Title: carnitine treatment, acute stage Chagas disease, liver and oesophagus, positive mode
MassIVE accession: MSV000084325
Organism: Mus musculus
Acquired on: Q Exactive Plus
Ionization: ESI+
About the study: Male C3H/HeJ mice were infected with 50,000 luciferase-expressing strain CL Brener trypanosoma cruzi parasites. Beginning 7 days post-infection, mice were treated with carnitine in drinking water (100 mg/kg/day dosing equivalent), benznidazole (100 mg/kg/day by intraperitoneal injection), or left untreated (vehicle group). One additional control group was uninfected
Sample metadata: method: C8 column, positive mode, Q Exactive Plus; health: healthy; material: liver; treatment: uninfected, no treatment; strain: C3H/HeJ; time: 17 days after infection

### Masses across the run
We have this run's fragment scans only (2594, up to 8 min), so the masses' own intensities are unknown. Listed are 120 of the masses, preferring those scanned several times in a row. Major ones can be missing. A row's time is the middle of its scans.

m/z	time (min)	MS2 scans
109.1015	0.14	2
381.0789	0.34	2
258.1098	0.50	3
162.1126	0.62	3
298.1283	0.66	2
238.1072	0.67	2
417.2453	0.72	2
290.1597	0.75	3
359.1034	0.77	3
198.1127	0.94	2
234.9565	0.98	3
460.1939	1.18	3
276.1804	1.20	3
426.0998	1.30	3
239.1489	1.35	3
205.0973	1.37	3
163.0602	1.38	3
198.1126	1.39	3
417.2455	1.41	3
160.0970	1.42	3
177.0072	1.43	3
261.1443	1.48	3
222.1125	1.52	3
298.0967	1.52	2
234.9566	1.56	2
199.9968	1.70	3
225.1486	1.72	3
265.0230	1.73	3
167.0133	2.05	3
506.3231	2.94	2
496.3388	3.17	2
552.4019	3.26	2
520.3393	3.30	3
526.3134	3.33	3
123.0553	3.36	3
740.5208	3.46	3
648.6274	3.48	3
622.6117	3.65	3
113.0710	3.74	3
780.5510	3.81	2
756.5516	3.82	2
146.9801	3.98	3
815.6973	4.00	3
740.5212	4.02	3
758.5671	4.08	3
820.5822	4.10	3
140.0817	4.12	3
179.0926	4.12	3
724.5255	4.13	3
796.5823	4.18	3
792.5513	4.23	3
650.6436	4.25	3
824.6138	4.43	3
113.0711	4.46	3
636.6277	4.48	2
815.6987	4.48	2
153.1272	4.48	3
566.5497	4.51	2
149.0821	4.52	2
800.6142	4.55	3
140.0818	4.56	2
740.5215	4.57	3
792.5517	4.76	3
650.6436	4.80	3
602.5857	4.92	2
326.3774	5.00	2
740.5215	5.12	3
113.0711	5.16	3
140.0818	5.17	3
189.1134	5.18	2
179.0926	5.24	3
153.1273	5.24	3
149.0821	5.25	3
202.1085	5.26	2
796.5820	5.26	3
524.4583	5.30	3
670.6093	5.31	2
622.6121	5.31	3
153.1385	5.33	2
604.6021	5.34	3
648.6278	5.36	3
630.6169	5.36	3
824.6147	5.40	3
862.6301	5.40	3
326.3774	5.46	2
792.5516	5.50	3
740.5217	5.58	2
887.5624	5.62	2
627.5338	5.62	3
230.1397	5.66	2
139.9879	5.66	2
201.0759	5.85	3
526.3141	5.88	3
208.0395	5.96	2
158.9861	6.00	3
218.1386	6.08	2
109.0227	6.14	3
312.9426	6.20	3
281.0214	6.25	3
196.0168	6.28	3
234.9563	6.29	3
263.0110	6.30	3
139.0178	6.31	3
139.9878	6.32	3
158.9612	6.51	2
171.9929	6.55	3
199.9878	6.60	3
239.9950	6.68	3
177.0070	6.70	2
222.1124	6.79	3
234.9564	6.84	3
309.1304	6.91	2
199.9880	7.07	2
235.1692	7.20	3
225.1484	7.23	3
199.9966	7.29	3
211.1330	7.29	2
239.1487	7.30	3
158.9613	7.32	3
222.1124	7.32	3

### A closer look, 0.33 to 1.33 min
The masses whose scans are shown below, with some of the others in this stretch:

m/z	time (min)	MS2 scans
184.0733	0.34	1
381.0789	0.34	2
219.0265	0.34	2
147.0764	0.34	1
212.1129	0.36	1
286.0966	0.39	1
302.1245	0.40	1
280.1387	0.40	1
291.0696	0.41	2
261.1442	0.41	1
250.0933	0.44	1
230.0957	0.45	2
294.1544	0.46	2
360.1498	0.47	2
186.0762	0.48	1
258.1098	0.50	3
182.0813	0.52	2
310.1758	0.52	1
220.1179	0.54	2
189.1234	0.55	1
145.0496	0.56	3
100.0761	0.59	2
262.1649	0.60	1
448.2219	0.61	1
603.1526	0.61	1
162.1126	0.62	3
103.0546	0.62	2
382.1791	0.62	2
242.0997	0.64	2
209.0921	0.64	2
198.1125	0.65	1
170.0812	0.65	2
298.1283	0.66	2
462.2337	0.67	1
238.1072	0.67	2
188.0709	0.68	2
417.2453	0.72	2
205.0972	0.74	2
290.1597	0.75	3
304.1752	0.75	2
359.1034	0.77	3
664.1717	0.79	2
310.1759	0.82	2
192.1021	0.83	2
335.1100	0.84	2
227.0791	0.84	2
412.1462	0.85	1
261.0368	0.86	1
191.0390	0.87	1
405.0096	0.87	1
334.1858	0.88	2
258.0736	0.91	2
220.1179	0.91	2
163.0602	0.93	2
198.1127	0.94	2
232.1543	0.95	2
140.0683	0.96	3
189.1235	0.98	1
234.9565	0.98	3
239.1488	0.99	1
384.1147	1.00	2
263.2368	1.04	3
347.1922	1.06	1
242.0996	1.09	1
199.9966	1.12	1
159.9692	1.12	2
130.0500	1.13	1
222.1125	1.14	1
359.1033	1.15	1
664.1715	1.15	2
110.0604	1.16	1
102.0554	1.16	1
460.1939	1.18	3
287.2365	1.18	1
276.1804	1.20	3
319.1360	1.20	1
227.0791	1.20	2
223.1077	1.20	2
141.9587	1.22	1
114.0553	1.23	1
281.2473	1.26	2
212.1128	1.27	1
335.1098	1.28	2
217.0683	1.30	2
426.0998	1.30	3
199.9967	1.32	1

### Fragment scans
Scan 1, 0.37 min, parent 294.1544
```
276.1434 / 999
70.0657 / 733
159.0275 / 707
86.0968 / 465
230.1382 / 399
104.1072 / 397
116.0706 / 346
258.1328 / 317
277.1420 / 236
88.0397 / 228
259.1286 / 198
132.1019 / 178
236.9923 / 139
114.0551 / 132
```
Ion C12H24NO7+, likely [M+H]+ of C12H23NO7; structure open. Confidence 0.97.
Candidates for C12H23NO7 [M+H]+, with the chance of each:
  CC(C)CC(NC(C=O)C(O)C(O)C(O)CO)C(=O)O 6%
  CC(C)(C)C(N)C(=O)OCC(=O)C(O)C(O)C(O)CO 4%
  other 90%
Fragment ions:
  70.0657: C4H8N+
  86.0968: C5H12N+
  88.0397: C3H6NO2+
  104.1072: C5H14NO+
  114.0551: C5H8NO2+
  116.0706: C5H10NO2+
  132.1019: C6H14NO2+
  230.1382: C11H20NO4+ (CH2O2 + H2O lost)
  258.1328: C12H20NO5+ (2 H2O lost)
  276.1434: C12H22NO6+ (H2O lost)

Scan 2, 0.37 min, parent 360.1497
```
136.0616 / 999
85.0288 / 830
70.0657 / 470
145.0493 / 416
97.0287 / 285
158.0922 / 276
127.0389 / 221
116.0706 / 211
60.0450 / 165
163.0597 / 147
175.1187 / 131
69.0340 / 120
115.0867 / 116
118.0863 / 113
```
Ion formula C12H26NO11+; adduct and structure open. Confidence 0.99. Likely class: Organooxygen compounds.
Fragment ions:
  69.0340: C4H5O+
  85.0288: C4H5O2+
  97.0287: C5H5O2+
  127.0389: C6H7O3+
  145.0493: C6H9O4+
  163.0597: C6H11O5+

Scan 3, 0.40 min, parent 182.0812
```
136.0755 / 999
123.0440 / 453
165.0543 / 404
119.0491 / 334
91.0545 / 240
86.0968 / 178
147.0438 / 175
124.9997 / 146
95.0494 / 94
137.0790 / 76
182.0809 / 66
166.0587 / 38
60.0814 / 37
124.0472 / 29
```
Ion formula C9H12NO3+; adduct and structure open. Confidence 1.00. Likely class: Carboxylic acids and derivatives.
Fragment ions:
  91.0545: C7H7+ (C2H5NO3 lost)
  95.0494: C6H7O+ (C3H5NO2 lost)
  119.0491: C8H7O+ (CH5NO2 lost)
  123.0440: C7H7O2+ (C2H5NO lost)
  136.0755: C8H10NO+ (CH2O2 lost)
  147.0438: C9H7O2+ (H2O + NH3 lost)
  165.0543: C9H9O3+ (NH3 lost)
  182.0809: precursor

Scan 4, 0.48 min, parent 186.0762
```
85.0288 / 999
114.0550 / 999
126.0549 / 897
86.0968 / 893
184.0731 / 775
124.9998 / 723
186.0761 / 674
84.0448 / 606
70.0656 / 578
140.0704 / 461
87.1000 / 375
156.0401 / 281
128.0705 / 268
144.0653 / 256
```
Best formula C8H11NO4 as [M+H]+; not identified further.
Fragment ions:
  70.0656: C4H8N+
  84.0448: C4H6NO+
  85.0288: C4H5O2+
  86.0968: C5H12N+ (C3O4 lost)
  114.0550: C5H8NO2+ (C3H4O2 lost)
  126.0549: C6H8NO2+ (C2H4O2 lost)
  128.0705: C6H10NO2+ (C2H2O2 lost)
  140.0704: C7H10NO2+ (CH2O2 lost)
  144.0653: C6H10NO3+ (C2H2O lost)

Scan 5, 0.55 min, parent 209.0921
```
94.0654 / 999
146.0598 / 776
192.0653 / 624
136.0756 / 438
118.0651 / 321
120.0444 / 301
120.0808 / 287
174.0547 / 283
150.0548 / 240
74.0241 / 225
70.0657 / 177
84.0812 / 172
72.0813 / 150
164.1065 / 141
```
[M+H]+ of C10H12N2O3. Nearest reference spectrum Kynurenine, O=C(CC(N)C(=O)O)c1ccccc1N; the fit is partial, so an isomer is as likely. (Organooxygen compounds).
Fragment ions:
  74.0241: C2H4NO2+
  94.0654: C6H8N+
  118.0651: C8H8N+ (C2H5NO3 lost)
  120.0444: C7H6NO+ (C3H7NO2 lost)
  136.0756: C8H10NO+ (C2H3NO2 lost)
  146.0598: C9H8NO+ (CH5NO2 lost)
  150.0548: C8H8NO2+ (C2H5NO lost)
  174.0547: C10H8NO2+ (H2O + NH3 lost)
  192.0653: C10H10NO3+ (NH3 lost)

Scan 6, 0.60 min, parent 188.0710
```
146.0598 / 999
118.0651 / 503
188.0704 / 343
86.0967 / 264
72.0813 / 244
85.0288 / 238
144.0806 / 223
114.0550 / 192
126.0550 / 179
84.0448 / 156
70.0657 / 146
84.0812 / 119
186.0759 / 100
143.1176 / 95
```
Ion formula C11H10NO2+; adduct and structure open. Confidence 1.00.
Fragment ions:
  84.0448: C4H6NO+
  85.0288: C4H5O2+
  118.0651: C8H8N+ (C3H2O2 lost)
  144.0806: C10H10N+ (CO2 lost)
  146.0598: C9H8NO+ (C2H2O lost)
  188.0704: precursor

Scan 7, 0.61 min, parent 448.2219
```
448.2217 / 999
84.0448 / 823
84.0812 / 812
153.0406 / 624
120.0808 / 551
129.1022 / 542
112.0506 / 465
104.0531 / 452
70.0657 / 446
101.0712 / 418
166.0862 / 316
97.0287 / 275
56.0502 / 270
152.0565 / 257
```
Ion C18H34N5O6S+, likely [M+H]+ of C18H33N5O6S; structure open. Confidence 0.89. Likely class: Polypeptides.
Candidates for C18H33N5O6S [M+H]+, with the chance of each:
  CSCCC(NC(C)=O)C(=O)NC(CCC(N)=O)C(=O)NC(CCCCN)C(=O)O (in silico) 19%
  other 81%
Fragment ions:
  56.0502: C3H6N+
  70.0657: C4H8N+
  84.0448: C4H6NO+
  84.0812: C5H10N+
  97.0287: C5H5O2+
  101.0712: C4H9N2O+
  104.0531: C4H10NS+
  112.0506: C4H6N3O+
  120.0808: C8H10N+
  129.1022: C6H13N2O+
  166.0862: C9H12NO2+
  448.2217: precursor

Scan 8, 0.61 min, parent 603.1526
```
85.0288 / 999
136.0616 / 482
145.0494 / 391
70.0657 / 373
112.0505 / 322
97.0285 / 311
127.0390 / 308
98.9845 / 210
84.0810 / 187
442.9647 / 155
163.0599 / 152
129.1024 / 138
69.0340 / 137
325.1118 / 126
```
By mass alone: 112.0505 C4H6N3O+, 85.0288 C4H5O2+, 84.0810 C5H10N+, 70.0657 C4H8N+, 69.0340 C4H5O+. Possible markers: 84.0810 (lysine or pipecolate immonium), 70.0657 (proline immonium).

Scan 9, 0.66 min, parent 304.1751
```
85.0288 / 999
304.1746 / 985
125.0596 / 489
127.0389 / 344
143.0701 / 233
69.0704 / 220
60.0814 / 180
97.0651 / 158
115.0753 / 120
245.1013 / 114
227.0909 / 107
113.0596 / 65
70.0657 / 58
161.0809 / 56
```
Lipid: CAR 7:1;O2 (C14H25NO6, [M+H]+).
Fragment ions:
  60.0814: C3H10N+
  69.0704: C5H9+
  70.0657: C4H8N+
  85.0288: C4H5O2+
  97.0651: C6H9O+
  113.0596: C6H9O2+
  115.0753: C6H11O2+
  125.0596: C7H9O2+
  127.0389: C6H7O3+
  143.0701: C7H11O3+
  161.0809: C7H13O4+
  227.0909: C11H15O5+
  245.1013: C11H17O6+ (C3H9N lost)
  304.1746: precursor

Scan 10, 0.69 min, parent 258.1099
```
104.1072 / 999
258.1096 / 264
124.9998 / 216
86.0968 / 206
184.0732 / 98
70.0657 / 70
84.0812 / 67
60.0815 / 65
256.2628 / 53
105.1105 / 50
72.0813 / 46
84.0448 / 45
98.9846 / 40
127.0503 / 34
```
C10H21KNO4+ fits the precursor's mass; [M+K]+ of C10H21NO4. Structure not assigned.
Fragment ions:
  60.0815: C3H10N+
  70.0657: C4H8N+
  72.0813: C4H10N+
  84.0448: C4H6NO+
  84.0812: C5H10N+
  86.0968: C5H12N+
  104.1072: C5H14NO+
  124.9998: C4H6KO2+
  258.1096: precursor

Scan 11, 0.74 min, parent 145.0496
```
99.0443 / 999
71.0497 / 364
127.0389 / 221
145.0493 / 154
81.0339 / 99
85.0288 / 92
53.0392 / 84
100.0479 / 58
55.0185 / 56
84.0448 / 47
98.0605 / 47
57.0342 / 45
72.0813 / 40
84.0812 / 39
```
Ion formula C6H9O4+; adduct and structure open. Confidence 1.00.
Fragment ions:
  53.0392: C4H5+ (C2H4O4 lost)
  55.0185: C3H3O+ (C3H6O3 lost)
  57.0342: C3H5O+ (C3H4O3 lost)
  71.0497: C4H7O+ (C2H2O3 lost)
  81.0339: C5H5O+ (CH2O2 + H2O lost)
  85.0288: C4H5O2+ (C2H4O2 lost)
  99.0443: C5H7O2+ (CH2O2 lost)
  127.0389: C6H7O3+ (H2O lost)
  145.0493: precursor

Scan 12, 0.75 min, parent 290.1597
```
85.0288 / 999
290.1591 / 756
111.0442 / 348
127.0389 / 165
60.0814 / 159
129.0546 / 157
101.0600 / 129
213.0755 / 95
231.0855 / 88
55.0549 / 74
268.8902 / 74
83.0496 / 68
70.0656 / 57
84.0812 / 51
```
[M+H]+ of CAR 6:1;O2, C13H23NO6 (rule-based lipid annotation).
Fragment ions:
  55.0549: C4H7+
  60.0814: C3H10N+
  70.0656: C4H8N+
  83.0496: C5H7O+
  84.0812: C5H10N+
  85.0288: C4H5O2+
  101.0600: C5H9O2+
  111.0442: C6H7O2+
  127.0389: C6H7O3+
  129.0546: C6H9O3+
  213.0755: C10H13O5+
  231.0855: C10H15O6+ (C3H9N lost)
  290.1591: precursor

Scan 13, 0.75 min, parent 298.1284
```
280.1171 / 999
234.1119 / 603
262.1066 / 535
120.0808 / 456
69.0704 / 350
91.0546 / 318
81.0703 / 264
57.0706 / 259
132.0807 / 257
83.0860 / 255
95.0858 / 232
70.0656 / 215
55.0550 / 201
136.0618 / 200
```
Ion C14H20NO6+, likely [M+H]+ of C14H19NO6; structure open. Confidence 0.91.
Fragment ions:
  55.0550: C4H7+
  57.0706: C4H9+
  69.0704: C5H9+
  70.0656: C4H8N+
  81.0703: C6H9+
  83.0860: C6H11+
  91.0546: C7H7+
  95.0858: C7H11+
  120.0808: C8H10N+
  132.0807: C9H10N+
  234.1119: C13H16NO3+ (CH2O2 + H2O lost)
  262.1066: C14H16NO4+ (2 H2O lost)
  280.1171: C14H18NO5+ (H2O lost)

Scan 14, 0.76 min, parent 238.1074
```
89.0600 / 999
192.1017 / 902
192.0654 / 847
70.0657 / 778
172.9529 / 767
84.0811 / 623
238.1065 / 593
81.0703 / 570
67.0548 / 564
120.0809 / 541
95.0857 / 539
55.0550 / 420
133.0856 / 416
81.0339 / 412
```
Ion C12H16NO4+, likely [M+H]+ of C12H15NO4; structure open. Confidence 0.82.
Fragment ions:
  55.0550: C4H7+
  67.0548: C5H7+
  70.0657: C4H8N+
  81.0339: C5H5O+
  81.0703: C6H9+
  84.0811: C5H10N+
  89.0600: C4H9O2+
  95.0857: C7H11+
  120.0809: C8H10N+
  133.0856: C6H13O3+
  192.0654: C10H10NO3+ (C2H6O lost)
  192.1017: C11H14NO2+ (CH2O2 lost)
  238.1065: precursor

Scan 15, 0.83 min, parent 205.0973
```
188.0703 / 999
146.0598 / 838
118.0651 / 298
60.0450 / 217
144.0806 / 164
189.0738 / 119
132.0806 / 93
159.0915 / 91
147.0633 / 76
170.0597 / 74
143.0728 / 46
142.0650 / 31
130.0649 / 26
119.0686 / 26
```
Level 2: Tryptophan | C11H12N2O2 | [M+H]+ | NC(Cc1c[nH]c2ccccc12)C(=O)O Alternative with the same formula: O=C(O)CNCc1c[nH]c2ccccc12. (Organoheterocyclic compounds / Indoles and derivatives).
Fragment ions:
  118.0651: C8H8N+ (C3H5NO2 lost)
  130.0649: C9H8N+ (C2H5NO2 lost)
  132.0806: C9H10N+ (C2H3NO2 lost)
  142.0650: C10H8N+ (CH5NO2 lost)
  144.0806: C10H10N+ (CH3NO2 lost)
  146.0598: C9H8NO+ (C2H5NO lost)
  159.0915: C10H11N2+ (CH2O2 lost)
  170.0597: C11H8NO+ (H2O + NH3 lost)
  188.0703: C11H10NO2+ (NH3 lost)

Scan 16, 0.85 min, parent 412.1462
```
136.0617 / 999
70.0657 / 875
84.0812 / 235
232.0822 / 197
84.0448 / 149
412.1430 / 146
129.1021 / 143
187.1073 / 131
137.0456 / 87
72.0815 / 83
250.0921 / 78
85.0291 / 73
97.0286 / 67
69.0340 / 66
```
By mass alone: 97.0286 C5H5O2+, 85.0291 C4H5O2+, 84.0812 C5H10N+, 84.0448 C4H6NO+, 72.0815 C4H10N+, 70.0657 C4H8N+, 69.0340 C4H5O+. Possible markers: 84.0812 (lysine or pipecolate immonium), 70.0657 (proline immonium).

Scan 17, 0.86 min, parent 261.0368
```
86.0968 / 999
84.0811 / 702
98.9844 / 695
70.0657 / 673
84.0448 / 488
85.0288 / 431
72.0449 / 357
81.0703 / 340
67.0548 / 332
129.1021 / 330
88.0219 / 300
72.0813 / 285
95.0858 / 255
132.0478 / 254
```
Neutral losses: C6H10O5 to 98.9844. By mass alone: 85.0288 C4H5O2+, 84.0811 C5H10N+, 84.0448 C4H6NO+, 72.0449 C3H6NO+, 67.0548 C5H7+. Possible markers: 84.0811 (lysine or pipecolate immonium), 84.0448 (glutamate or glutamine fragment).

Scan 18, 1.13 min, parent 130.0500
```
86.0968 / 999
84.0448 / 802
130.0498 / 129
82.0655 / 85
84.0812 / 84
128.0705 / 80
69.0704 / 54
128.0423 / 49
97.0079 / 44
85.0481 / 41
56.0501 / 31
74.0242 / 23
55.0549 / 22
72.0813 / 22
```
Ion formula C5H8NO3+; adduct and structure open. Some main peaks are unassigned, so the spectrum may be mixed.

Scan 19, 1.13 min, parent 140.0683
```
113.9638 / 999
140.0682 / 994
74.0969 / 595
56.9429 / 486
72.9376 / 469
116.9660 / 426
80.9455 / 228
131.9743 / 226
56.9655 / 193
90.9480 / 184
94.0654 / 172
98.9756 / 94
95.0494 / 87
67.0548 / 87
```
Reads as inorganic or metal-containing ion. This scan alone may not settle the call. Confidence 0.78.

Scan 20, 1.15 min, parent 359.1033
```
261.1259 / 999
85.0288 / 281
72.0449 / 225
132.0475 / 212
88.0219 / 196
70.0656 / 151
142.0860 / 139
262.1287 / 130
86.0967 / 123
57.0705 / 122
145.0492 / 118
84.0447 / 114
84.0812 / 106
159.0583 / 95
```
[M+H]+ of C11H23N2O7PS; best candidate, uncertain: Phosphopantetheine, CC(C)(COP(=O)(O)O)C(O)C(=O)NCCC(=O)NCCS. Confidence 0.65. Likely class: Organic phosphoric acids and derivatives.
Candidates for C11H23N2O7PS [M+H]+, with the chance of each:
  Phosphopantetheine, CC(C)(COP(=O)(O)O)C(O)C(=O)NCCC(=O)NCCS 65%
  4'-Phosphopantetheine, CC(C)(COO[PH](=O)O)C(O)C(=O)NCCC(=O)NCCS 5%
  other 30%
Fragment ions:
  57.0705: C4H9+
  70.0656: C4H8N+
  72.0449: C3H6NO+
  84.0447: C4H6NO+
  84.0812: C5H10N+
  85.0288: C4H5O2+
  86.0967: C5H12N+
  88.0219: C3H6NS+
  132.0475: C5H10NOS+
  142.0860: C7H12NO2+
  145.0492: C6H9O4+
  159.0583: C6H11N2OS+
  261.1259: C11H21N2O3S+ (H3PO4 lost)

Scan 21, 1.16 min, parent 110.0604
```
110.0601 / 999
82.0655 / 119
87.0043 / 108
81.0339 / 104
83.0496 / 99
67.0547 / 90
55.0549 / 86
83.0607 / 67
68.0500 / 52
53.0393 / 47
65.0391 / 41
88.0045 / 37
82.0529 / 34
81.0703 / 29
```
Ion formula probably C6H8NO+. This scan alone may not settle the call. Confidence 0.87.
Fragment ions:
  53.0393: C4H5+ (C2H3NO lost)
  55.0549: C4H7+ (C2HNO lost)
  65.0391: C5H5+ (CH3NO lost)
  67.0547: C5H7+ (HNCO lost)
  68.0500: C4H6N+ (C2H2O lost)
  81.0339: C5H5O+ (CH3N lost)
  82.0655: C5H8N+ (CO lost)
  83.0496: C5H7O+ (HCN lost)
  110.0601: precursor

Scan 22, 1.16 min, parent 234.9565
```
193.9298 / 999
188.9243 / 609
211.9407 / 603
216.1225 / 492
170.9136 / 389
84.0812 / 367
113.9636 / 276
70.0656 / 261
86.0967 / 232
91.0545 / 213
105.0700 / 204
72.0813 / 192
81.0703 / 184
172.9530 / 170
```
Likely iron adduct ion: FeC5H8N2O3Cl+. Confidence 0.79.

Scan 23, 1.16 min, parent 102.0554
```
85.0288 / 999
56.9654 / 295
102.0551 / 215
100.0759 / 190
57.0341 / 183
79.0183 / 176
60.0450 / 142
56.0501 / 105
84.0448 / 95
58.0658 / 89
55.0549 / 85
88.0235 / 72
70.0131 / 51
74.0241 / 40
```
Ion C4H8NO2+, likely [M+H]+ of C4H7NO2; structure open. Confidence 0.72.
Candidates for C4H7NO2 [M+H]+, with the chance of each:
  Acetoacetamide, CC(=O)CC(N)=O 24%
  other 76%
Fragment ions:
  56.0501: C3H6N+ (CH2O2 lost)
  57.0341: C3H5O+ (CH3NO lost)
  58.0658: C3H8N+ (CO2 lost)
  60.0450: C2H6NO+ (C2H2O lost)
  74.0241: C2H4NO2+ (C2H4 lost)
  84.0448: C4H6NO+ (H2O lost)
  85.0288: C4H5O2+ (NH3 lost)
  102.0551: precursor

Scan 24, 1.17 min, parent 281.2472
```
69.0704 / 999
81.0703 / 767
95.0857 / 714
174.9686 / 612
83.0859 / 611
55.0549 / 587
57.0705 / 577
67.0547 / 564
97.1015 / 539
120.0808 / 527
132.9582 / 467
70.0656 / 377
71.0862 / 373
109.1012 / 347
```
By mass alone: 109.1012 C8H13+, 97.1015 C7H13+, 95.0857 C7H11+, 83.0859 C6H11+, 81.0703 C6H9+, 71.0862 C5H11+, 70.0656 C4H8N+, 69.0704 C5H9+, 67.0547 C5H7+, 57.0705 C4H9+, 55.0549 C4H7+. Possible markers: 70.0656 (proline immonium).

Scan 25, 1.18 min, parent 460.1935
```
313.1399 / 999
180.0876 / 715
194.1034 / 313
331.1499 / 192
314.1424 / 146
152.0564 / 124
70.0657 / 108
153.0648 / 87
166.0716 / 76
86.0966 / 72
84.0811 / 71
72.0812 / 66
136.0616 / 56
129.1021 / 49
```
[M+H]+ of C20H25N7O6, probably 5-methyltetrahydrofolic acid, CN1c2c(nc(N)[nH]c2=O)NCC1CNc1ccc(C(=O)NC(CCC(=O)O)C(=O)O)cc1. Confidence 0.75. Likely class: Pteridines and derivatives.
Candidates for C20H25N7O6 [M+H]+, with the chance of each:
  5-methyltetrahydrofolic acid, CN1c2c(nc(N)[nH]c2=O)NCC1CNc1ccc(C(=O)NC(CCC(=O)O)C(=O)O)cc1 75%
  Nc1nc2c(c(=O)[nH]1)NC(CCNc1ccc(C(=O)NC(CCC(=O)O)C(=O)O)cc1)CN2 6%
  NC1NC(=O)C2=C(NCC3CN(c4ccc(C(=O)NC(CCC(=O)O)C(=O)O)cc4)CN23)N1 6%
  Cn1c(N)nc(=O)c2c1NCC(CNc1ccc(C(=O)NC(CCC(=O)O)C(=O)O)cc1)N2 4%
  other 9%
Fragment ions:
  70.0657: C4H8N+
  72.0812: C4H10N+
  84.0811: C5H10N+
  86.0966: C5H12N+
  129.1021: C6H13N2O+
  166.0716: C5H12NO5+
  331.1499: C12H21N5O6+•

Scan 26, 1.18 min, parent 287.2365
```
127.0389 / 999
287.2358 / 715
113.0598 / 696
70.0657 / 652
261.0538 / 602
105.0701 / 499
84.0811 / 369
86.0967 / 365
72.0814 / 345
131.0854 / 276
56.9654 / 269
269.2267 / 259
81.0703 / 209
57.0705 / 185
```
Neutral losses: H2O to 269.2267. By mass alone: 131.0854 C10H11+, 105.0701 C8H9+, 86.0967 C5H12N+, 84.0811 C5H10N+, 81.0703 C6H9+, 72.0814 C4H10N+, 70.0657 C4H8N+, 57.0705 C4H9+. Possible markers: 86.0967 (leucine or isoleucine immonium), 84.0811 (lysine or pipecolate immonium), 70.0657 (proline immonium).

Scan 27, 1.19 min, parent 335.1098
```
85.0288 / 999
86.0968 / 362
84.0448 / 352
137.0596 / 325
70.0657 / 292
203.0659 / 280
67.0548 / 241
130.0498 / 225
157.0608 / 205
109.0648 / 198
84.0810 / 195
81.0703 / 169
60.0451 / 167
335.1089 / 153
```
Tentative formulas, best first: C13H15N6O5+ 0.10; C12H19N2O9+ 0.08. By mass alone: 157.0608 C6H9N2O3+, 130.0498 C5H8NO3+, 86.0968 C5H12N+, 85.0288 C4H5O2+, 84.0810 C5H10N+, 84.0448 C4H6NO+, 81.0703 C6H9+, 70.0657 C4H8N+, 67.0548 C5H7+, 60.0451 C2H6NO+. Possible markers: 86.0968 (leucine or isoleucine immonium), 84.0810 (lysine or pipecolate immonium), 84.0448 (glutamate or glutamine fragment).

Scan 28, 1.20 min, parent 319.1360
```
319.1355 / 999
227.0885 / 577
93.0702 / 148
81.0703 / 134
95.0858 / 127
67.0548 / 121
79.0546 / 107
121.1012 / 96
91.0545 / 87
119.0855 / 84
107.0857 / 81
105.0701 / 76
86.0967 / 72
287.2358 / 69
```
By mass alone: 121.1012 C9H13+, 119.0855 C9H11+, 107.0857 C8H11+, 105.0701 C8H9+, 95.0858 C7H11+, 93.0702 C7H9+, 91.0545 C7H7+, 86.0967 C5H12N+, 81.0703 C6H9+, 79.0546 C6H7+, 67.0548 C5H7+. Possible markers: 91.0545 (benzyl or tropylium).

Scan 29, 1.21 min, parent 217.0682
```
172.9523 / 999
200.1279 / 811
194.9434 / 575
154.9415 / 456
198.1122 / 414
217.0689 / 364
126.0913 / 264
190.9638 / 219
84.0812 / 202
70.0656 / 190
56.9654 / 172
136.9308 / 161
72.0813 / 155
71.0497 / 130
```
By mass alone: 71.0497 C4H7O+, 70.0656 C4H8N+. Possible markers: 70.0656 (proline immonium).

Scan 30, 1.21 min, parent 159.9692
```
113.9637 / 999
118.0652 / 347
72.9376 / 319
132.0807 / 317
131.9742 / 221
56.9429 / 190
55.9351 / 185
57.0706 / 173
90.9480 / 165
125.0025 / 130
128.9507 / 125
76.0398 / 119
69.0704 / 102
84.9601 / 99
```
Likely iron adduct ion: FeC3H6NO3+. Confidence 0.97.

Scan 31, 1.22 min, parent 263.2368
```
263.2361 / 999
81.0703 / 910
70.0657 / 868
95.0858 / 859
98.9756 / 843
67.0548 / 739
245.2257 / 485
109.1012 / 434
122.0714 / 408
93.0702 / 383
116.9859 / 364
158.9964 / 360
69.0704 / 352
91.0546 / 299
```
By mass alone: 109.1012 C8H13+, 95.0858 C7H11+, 93.0702 C7H9+, 91.0546 C7H7+, 81.0703 C6H9+, 69.0704 C5H9+, 67.0548 C5H7+. Possible markers: 91.0546 (benzyl or tropylium).

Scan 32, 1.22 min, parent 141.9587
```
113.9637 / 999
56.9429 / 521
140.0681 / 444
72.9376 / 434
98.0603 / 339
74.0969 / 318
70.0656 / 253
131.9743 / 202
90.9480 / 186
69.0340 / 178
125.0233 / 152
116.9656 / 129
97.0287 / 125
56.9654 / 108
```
Likely iron adduct ion: FeC3H4NO2+. Confidence 0.97.

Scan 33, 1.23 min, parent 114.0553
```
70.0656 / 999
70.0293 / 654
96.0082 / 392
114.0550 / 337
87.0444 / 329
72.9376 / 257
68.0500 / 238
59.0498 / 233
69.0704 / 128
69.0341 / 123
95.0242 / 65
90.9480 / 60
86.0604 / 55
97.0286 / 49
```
Ion C5H8NO2+, likely [M+H]+ of C5H7NO2; structure open. Confidence 0.84.
Fragment ions:
  59.0498: C3H7O+ (C2HNO lost)
  68.0500: C4H6N+ (CH2O2 lost)
  69.0341: C4H5O+ (CH3NO lost)
  70.0293: C3H4NO+ (C2H4O lost)
  70.0656: C4H8N+ (CO2 lost)
  86.0604: C4H8NO+ (CO lost)
  87.0444: C4H7O2+ (HCN lost)
  97.0286: C5H5O2+ (NH3 lost)
  114.0550: precursor

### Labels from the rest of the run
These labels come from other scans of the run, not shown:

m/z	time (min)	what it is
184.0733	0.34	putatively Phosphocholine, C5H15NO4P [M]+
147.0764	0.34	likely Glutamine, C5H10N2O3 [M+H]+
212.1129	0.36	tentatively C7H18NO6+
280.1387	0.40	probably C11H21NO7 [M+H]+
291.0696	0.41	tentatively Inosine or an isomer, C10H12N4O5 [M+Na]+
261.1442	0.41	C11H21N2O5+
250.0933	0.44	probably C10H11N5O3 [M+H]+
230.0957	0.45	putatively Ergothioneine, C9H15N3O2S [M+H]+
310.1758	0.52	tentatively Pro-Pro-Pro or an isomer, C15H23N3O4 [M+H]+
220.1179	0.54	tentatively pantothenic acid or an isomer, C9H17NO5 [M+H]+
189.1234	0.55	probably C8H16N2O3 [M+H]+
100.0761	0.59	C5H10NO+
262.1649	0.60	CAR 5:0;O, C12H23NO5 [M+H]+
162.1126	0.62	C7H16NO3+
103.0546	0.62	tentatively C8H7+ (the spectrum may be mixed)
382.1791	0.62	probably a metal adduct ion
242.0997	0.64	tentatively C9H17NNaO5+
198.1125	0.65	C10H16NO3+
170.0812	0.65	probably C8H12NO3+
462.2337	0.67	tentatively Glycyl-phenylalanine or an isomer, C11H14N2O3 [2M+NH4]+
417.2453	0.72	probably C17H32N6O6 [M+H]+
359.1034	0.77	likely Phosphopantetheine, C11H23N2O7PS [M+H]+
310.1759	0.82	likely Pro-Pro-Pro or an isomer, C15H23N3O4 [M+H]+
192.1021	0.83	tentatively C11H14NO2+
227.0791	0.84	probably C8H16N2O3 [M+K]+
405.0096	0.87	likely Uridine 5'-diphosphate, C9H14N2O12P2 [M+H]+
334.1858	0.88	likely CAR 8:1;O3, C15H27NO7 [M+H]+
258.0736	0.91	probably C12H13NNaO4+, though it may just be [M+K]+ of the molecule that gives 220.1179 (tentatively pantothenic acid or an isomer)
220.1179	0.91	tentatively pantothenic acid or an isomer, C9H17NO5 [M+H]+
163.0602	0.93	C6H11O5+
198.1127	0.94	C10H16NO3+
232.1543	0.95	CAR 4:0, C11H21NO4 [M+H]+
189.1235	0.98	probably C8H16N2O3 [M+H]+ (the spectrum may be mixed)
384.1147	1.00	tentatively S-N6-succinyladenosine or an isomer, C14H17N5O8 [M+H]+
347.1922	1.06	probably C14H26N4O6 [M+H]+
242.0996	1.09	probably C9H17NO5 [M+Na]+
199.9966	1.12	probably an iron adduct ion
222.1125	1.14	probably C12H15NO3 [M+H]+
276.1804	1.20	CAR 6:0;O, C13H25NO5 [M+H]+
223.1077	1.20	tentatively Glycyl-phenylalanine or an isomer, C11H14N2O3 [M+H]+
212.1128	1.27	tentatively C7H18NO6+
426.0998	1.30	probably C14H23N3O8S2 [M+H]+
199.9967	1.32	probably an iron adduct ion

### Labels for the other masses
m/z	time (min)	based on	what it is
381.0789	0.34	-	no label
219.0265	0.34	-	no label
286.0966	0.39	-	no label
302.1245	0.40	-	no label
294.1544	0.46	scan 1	probably C12H23NO7 [M+H]+
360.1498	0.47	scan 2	C12H26NO11+
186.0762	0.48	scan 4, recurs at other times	probably C8H11NO4 [M+H]+ (perhaps background, or a peak's tail)
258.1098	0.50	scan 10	probably C10H21NO4 [M+K]+
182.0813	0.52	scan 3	C9H12NO3+
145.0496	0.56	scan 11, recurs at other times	C6H9O4+ (perhaps background, or a peak's tail)
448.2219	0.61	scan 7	probably C18H33N5O6S [M+H]+
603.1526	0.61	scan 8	no label
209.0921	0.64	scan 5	tentatively Kynurenine or an isomer, C10H12N2O3 [M+H]+
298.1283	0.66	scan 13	probably C14H19NO6 [M+H]+
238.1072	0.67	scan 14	probably C12H15NO4 [M+H]+
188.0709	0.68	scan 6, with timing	probably [M+H-NH3]+ of the molecule that gives 205.0972 (putatively Tryptophan or an isomer)
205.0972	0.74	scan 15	putatively Tryptophan or an isomer, C11H12N2O2 [M+H]+
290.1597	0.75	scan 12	CAR 6:1;O2, C13H23NO6 [M+H]+
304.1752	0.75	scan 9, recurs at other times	CAR 7:1;O2, C14H25NO6 [M+H]+ (perhaps background, or a peak's tail)
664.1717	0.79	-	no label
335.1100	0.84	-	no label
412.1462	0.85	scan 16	no label
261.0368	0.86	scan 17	no label
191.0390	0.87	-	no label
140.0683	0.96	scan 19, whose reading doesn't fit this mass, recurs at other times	no label (perhaps background, or a peak's tail)
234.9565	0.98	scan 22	probably an iron adduct ion
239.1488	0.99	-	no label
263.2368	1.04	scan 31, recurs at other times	no label (perhaps background, or a peak's tail)
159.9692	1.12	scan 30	probably an iron adduct ion
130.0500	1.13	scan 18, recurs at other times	probably C5H8NO3+ (the spectrum may be mixed) (perhaps background, or a peak's tail)
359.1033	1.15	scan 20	tentatively Phosphopantetheine, C11H23N2O7PS [M+H]+
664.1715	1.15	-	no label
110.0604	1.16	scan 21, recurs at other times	tentatively C6H8NO+ (perhaps background, or a peak's tail)
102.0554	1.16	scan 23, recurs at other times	probably C4H7NO2 [M+H]+ (perhaps background, or a peak's tail)
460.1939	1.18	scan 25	likely 5-methyltetrahydrofolic acid, C20H25N7O6 [M+H]+
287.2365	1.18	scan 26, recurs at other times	no label (perhaps background, or a peak's tail)
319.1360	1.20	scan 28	no label
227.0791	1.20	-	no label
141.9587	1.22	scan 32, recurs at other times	probably an iron adduct ion (perhaps background, or a peak's tail)
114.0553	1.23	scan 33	probably C5H7NO2 [M+H]+
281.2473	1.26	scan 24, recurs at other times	no label (perhaps background, or a peak's tail)
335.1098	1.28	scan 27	no label
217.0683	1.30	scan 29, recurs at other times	no label (perhaps background, or a peak's tail)

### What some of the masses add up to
- At 0.74 min, 2 masses probably come from one molecule, putatively Tryptophan or an isomer (C11H12N2O2): 205.0972 [M+H]+ and 188.0709 [M+H-NH3]+.